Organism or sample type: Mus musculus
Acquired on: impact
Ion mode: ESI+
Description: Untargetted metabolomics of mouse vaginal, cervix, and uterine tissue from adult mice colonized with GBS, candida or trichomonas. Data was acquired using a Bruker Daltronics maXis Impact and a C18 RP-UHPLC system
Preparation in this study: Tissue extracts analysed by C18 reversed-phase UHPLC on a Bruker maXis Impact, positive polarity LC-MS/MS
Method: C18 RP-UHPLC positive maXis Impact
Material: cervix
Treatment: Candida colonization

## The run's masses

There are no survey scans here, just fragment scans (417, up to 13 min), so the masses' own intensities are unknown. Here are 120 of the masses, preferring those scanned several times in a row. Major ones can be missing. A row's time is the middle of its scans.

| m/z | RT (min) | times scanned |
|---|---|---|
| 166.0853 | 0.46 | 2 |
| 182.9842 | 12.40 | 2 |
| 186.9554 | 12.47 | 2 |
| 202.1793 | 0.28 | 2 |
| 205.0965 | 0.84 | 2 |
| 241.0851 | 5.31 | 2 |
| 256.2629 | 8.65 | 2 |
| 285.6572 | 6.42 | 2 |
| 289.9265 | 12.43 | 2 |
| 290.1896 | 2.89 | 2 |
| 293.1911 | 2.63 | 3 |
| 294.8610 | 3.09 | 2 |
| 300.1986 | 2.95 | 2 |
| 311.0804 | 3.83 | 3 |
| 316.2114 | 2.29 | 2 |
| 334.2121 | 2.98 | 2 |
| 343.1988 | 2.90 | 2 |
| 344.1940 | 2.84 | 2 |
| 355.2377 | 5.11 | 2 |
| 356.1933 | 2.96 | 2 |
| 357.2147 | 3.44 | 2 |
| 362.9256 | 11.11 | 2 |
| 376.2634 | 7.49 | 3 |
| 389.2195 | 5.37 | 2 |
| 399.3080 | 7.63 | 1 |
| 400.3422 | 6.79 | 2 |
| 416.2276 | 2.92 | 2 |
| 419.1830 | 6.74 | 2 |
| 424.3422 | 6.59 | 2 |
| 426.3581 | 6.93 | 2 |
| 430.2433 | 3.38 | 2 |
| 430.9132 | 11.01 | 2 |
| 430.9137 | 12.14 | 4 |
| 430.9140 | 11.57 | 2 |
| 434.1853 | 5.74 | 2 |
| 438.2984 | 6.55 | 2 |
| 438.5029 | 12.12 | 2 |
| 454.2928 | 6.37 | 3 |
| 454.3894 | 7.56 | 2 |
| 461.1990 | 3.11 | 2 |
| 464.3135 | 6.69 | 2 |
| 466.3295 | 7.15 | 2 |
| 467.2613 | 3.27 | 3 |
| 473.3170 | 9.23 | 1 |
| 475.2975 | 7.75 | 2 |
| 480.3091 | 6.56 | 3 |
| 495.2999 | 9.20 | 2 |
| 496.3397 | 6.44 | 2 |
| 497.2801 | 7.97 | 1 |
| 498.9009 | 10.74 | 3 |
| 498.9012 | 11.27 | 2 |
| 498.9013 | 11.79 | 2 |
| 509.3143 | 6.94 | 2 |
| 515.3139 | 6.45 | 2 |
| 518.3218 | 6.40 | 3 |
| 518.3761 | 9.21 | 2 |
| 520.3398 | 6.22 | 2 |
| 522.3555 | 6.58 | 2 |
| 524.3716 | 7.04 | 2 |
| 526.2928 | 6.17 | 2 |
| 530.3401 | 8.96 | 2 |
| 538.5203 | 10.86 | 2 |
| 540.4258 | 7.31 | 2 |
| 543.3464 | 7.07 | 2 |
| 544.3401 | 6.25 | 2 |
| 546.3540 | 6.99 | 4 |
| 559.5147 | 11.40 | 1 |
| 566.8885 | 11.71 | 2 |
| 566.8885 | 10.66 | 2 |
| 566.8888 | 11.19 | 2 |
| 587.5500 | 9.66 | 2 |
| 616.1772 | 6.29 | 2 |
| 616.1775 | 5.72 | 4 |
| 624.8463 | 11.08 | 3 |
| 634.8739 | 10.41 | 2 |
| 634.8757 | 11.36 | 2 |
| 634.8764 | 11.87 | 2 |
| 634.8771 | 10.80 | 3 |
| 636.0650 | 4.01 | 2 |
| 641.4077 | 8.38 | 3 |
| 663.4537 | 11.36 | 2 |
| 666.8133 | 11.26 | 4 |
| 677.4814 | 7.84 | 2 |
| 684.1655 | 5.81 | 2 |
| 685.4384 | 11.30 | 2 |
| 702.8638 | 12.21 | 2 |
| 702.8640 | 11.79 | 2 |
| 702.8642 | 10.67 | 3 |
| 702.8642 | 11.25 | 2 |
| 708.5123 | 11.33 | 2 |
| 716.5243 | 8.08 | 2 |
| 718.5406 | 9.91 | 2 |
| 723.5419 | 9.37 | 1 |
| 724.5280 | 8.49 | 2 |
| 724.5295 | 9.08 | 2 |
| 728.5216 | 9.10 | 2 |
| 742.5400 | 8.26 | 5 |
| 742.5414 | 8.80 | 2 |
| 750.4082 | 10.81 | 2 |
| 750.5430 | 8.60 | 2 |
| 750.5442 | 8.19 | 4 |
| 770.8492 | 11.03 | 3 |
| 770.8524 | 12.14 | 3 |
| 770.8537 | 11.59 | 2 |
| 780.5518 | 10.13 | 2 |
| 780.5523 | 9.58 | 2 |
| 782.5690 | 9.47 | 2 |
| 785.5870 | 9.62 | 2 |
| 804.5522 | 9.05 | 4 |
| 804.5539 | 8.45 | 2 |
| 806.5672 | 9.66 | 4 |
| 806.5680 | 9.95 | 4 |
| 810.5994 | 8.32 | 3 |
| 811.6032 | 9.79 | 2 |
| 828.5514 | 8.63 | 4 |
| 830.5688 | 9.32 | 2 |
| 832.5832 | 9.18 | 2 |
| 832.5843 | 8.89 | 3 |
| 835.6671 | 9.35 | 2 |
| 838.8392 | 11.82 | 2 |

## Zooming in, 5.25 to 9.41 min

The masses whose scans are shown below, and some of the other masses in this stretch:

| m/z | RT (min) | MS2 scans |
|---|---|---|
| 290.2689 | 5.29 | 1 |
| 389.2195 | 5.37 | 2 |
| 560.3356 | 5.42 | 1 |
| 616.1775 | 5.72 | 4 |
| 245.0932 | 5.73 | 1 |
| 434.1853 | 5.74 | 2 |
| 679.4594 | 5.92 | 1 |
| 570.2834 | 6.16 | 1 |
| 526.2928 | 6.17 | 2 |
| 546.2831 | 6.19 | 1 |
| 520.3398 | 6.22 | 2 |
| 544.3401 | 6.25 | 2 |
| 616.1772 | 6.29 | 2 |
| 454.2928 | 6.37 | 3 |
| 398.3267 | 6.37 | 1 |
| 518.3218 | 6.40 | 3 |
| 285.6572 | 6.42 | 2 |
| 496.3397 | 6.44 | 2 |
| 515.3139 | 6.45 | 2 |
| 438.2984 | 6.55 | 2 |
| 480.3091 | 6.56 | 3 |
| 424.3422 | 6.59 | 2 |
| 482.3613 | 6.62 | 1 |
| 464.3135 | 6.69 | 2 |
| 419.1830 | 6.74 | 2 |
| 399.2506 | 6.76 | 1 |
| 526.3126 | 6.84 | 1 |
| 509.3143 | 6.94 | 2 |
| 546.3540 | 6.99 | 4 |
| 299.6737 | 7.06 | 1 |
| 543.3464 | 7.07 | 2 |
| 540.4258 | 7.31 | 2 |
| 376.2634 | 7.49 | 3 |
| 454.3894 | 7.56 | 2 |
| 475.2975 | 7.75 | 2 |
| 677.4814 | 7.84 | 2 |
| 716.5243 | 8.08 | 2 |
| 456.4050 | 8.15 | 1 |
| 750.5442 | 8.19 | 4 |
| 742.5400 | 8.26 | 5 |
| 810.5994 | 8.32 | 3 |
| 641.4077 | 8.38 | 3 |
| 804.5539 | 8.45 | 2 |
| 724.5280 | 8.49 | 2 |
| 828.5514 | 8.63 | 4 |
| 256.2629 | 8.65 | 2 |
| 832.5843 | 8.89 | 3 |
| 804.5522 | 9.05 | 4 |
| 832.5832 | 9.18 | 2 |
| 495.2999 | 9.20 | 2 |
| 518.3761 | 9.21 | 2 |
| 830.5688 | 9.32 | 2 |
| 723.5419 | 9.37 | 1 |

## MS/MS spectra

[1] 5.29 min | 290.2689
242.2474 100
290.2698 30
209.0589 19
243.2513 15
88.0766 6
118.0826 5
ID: Ion formula probably C16H36NO3+. The call may need more than this one scan.
Assigned peaks:
  290.2698 precursor
  242.2474 C15H32NO+
Ranked candidates for C16H36NO3 [M]+:
  dodecyl-hydroxy-bis(2-hydroxyethyl)azanium, CCCCCCCCCCCC[N+](O)(CCO)CCO: 0.27
  none of these: 0.73

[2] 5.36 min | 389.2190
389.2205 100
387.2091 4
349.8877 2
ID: Ion formula probably C21H25N8+. A better scan would help confirm this.

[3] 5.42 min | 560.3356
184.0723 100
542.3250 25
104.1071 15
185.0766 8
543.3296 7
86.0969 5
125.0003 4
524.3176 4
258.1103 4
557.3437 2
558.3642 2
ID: Ion C28H51NO8P+, likely [M+H]+ of C28H50NO8P; structure open. Likely class: Glycerophospholipids.
Assigned peaks:
  542.3250 C28H49NO7P+
  184.0723 C5H15NO4P+
  125.0003 C2H6O4P+
  104.1071 C5H14NO+
  86.0969 C5H12N+

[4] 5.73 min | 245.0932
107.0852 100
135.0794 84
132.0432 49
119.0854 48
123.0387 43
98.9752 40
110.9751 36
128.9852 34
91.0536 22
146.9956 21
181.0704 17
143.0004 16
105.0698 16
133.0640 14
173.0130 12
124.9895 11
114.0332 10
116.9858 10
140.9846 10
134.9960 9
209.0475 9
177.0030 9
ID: Fragments with one fitting formula: 119.0854 C9H11+, 107.0852 C8H11+, 105.0698 C8H9+, 91.0536 C7H7+. Ranked ion formulas (unconfirmed): C13H13N2O3+, score 0.09.

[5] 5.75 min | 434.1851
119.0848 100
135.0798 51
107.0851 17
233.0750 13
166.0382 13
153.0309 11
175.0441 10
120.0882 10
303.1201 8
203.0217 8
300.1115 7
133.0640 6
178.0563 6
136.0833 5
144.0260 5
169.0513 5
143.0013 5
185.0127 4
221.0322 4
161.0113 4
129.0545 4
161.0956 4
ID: Fragments with one fitting formula: 119.0848 C9H11+, 107.0851 C8H11+.

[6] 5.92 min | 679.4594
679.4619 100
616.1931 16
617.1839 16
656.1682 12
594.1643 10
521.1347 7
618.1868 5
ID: Ion formula probably C33H68NaO12+. Another ion of the same compound would help confirm this.

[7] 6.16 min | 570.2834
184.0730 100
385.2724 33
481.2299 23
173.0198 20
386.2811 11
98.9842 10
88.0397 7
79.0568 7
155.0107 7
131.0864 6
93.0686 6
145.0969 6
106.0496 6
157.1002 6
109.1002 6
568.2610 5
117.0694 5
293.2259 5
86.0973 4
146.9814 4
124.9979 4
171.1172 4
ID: Likely the lipid LPS 22:6 (C28H44NO9P, [M+H]+).
Assigned peaks:
  386.2811 C21H41NO3P+
  385.2724 C25H37O3+
  293.2259 C22H29+
  184.0730 C5H15NO4P+
  173.0198 C3H10O6P+
  171.1172 C13H15+
  157.1002 C12H13+
  155.0107 C3H8O5P+
  117.0694 C9H9+
  109.1002 C8H13+
  106.0496 C3H8NO3+
  98.9842 H4O4P+
  93.0686 C7H9+
  88.0397 C3H6NO2+

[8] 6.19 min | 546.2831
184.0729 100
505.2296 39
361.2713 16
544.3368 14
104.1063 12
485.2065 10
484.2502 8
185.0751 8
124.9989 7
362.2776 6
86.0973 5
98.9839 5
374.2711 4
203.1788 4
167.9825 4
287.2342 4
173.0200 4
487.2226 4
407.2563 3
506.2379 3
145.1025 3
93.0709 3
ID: Ion C26H45NO9P+, likely [M+H]+ of C26H44NO9P; structure open. Likely class: Glycerophospholipids.
Assigned peaks:
  361.2713 C23H37O3+
  184.0729 C5H15NO4P+
  124.9989 C2H6O4P+
  104.1063 C5H14NO+
  98.9839 H4O4P+

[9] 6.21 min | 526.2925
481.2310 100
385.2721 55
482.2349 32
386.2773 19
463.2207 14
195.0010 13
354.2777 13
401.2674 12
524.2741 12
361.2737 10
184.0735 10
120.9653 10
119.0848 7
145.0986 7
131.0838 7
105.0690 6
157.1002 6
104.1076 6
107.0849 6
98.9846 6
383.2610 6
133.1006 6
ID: Composition C27H45NO7P+; not identified further. Likely class: Glycerophospholipids. A better scan would help confirm this.
Assigned peaks:
  481.2310 C25H38O7P+
  463.2207 C25H36O6P+
  401.2674 C25H37O4+
  385.2721 C25H37O3+
  361.2737 C23H37O3+
  354.2777 C24H36NO+
  184.0735 C5H15NO4P+
  157.1002 C12H13+
  133.1006 C10H13+
  119.0848 C9H11+
  107.0849 C8H11+
  105.0690 C8H9+
  104.1076 C5H14NO+
  98.9846 H4O4P+

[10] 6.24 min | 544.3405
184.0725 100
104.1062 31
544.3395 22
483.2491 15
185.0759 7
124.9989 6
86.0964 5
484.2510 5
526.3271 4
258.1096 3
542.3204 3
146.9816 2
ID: Likely the lipid LPC 20:4 (C28H50NO7P, [M+H]+).
Assigned peaks:
  544.3395 precursor
  184.0725 C5H15NO4P+
  124.9989 C2H6O4P+
  104.1062 C5H14NO+
  86.0964 C5H12N+

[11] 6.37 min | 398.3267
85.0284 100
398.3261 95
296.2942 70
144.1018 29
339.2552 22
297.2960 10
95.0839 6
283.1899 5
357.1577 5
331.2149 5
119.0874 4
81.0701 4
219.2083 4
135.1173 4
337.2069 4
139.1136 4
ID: Composition C23H44NO4+; not identified further. Likely class: Fatty Acyls.
Assigned peaks:
  398.3261 precursor
  296.2942 C19H38NO+
  283.1899 C16H27O4+
  144.1018 C7H14NO2+
  135.1173 C10H15+
  85.0284 C4H5O2+
  81.0701 C6H9+

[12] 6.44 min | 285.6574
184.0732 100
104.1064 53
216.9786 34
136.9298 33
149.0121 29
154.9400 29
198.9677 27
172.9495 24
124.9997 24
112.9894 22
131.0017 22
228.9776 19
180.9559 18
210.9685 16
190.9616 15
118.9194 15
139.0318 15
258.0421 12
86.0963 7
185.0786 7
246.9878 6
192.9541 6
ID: Likely inorganic or metal-containing ion. A better scan would help confirm this.

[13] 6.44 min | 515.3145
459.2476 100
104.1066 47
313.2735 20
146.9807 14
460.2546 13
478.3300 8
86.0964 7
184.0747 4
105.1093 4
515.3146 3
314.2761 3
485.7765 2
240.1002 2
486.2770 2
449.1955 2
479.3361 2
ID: Fragments with one fitting formula: 104.1066 C5H14NO+, 86.0964 C5H12N+.

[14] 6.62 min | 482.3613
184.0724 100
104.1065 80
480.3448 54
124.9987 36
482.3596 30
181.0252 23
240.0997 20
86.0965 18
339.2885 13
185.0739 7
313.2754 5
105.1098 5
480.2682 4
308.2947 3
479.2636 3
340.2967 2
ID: Likely the lipid LPC O-16:0 (C24H52NO6P, [M+H]+).
Assigned peaks:
  482.3596 precursor
  339.2885 C21H39O3+
  184.0724 C5H15NO4P+
  181.0252 C5H10O5P+
  124.9987 C2H6O4P+
  104.1065 C5H14NO+
  86.0965 C5H12N+

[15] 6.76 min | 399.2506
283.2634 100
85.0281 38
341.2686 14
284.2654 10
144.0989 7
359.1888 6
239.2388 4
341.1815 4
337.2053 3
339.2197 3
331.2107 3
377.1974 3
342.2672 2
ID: Composition C18H40O7P+; not identified further. Another ion of the same compound would help confirm this. Much of the strong signal is not assigned to this ion.

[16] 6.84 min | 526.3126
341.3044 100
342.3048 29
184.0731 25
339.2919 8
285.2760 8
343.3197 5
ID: Tentatively the lipid LPS 18:0 (C24H48NO9P, [M+H]+).
Assigned peaks:
  343.3197 C21H43O3+
  341.3044 C21H41O3+
  184.0731 C5H15NO4P+

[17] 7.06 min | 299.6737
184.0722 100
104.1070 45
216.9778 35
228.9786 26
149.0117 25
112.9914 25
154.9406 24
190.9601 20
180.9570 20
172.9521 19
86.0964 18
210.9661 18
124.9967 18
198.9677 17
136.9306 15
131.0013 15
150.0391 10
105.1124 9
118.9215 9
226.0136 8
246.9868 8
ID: Fragments with one fitting formula: 86.0964 C5H12N+.

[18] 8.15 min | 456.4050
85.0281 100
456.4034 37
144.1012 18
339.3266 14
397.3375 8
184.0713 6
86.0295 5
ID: Composition C27H54NO4+; not identified further. Likely class: Fatty Acyls.
Assigned peaks:
  456.4034 precursor
  144.1012 C7H14NO2+
  85.0281 C4H5O2+

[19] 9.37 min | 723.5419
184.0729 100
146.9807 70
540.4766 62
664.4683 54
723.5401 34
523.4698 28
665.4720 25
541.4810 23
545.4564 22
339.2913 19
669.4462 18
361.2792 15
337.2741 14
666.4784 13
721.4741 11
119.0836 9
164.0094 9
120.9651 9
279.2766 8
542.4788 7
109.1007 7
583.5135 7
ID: Composition C39H77N2NaO6P+; not identified further. Likely class: Sphingolipids.
Assigned peaks:
  723.5401 precursor
  666.4784 C36H70NNaO6P+
  664.4683 C36H68NNaO6P+
  540.4766 C36H62NO2+
  361.2792 C20H38N2NaO2+
  279.2766 C16H36N2Na+
  146.9807 C2H5NaO4P+
  109.1007 C8H13+

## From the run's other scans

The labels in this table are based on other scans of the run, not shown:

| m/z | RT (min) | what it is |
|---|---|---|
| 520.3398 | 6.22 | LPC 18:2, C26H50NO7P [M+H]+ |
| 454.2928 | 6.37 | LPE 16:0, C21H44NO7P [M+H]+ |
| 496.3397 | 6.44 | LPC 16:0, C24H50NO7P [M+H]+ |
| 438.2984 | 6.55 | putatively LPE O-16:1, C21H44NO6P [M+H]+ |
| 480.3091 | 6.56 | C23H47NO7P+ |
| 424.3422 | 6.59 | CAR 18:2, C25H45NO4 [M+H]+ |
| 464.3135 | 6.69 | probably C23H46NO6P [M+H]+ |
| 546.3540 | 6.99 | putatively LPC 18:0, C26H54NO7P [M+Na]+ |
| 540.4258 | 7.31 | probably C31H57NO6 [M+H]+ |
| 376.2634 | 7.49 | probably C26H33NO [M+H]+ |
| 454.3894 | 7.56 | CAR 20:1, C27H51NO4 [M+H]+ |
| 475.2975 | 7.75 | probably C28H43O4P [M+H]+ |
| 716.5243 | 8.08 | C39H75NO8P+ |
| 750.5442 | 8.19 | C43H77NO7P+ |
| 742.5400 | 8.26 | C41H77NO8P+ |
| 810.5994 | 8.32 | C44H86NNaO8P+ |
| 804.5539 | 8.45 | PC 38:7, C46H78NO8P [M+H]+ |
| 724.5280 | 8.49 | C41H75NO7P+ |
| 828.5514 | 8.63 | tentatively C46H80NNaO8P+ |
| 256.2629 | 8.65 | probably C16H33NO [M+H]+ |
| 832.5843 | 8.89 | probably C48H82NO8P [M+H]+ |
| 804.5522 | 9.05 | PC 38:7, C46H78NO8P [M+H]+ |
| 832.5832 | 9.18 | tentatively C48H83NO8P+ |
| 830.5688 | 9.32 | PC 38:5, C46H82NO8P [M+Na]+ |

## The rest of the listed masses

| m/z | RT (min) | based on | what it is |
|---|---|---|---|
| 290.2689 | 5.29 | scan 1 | tentatively C16H36NO3+ |
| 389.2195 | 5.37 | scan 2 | tentatively C21H25N8+ |
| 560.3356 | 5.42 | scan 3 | probably C28H50NO8P [M+H]+ |
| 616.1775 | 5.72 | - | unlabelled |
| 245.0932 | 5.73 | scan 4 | unlabelled |
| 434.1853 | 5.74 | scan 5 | unlabelled |
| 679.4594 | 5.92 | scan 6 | tentatively C33H68NaO12+ |
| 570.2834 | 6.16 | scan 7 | likely LPS 22:6, C28H44NO9P [M+H]+ |
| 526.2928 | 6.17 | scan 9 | probably C27H45NO7P+ |
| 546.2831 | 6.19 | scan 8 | probably C26H44NO9P [M+H]+ |
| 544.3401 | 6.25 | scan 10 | likely LPC 20:4, C28H50NO7P [M+H]+ |
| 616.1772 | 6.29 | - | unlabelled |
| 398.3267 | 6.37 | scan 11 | C23H44NO4+ |
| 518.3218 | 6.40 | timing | probably [M+Na]+ of the molecule that gives 496.3397 (LPC 16:0) |
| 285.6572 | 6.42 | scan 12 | probably an inorganic or metal-containing ion |
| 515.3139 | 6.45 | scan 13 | unlabelled |
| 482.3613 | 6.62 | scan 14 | likely LPC O-16:0, C24H52NO6P [M+H]+ |
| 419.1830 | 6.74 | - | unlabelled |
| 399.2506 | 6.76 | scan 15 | probably C18H40O7P+ (the spectrum may be mixed) |
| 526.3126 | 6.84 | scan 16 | tentatively LPS 18:0, C24H48NO9P [M+H]+ |
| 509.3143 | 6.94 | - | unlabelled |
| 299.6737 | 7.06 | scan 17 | unlabelled |
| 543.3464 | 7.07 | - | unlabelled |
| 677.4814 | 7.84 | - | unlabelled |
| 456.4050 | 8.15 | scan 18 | C27H54NO4+ |
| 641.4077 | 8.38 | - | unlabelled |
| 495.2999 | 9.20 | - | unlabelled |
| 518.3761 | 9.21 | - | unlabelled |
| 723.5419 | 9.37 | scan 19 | C39H77N2NaO6P+ |

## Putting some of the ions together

- At 6.44 min, 2 masses probably come from one molecule, LPC 16:0 (C24H50NO7P): 496.3397 [M+H]+ and 518.3218 [M+Na]+.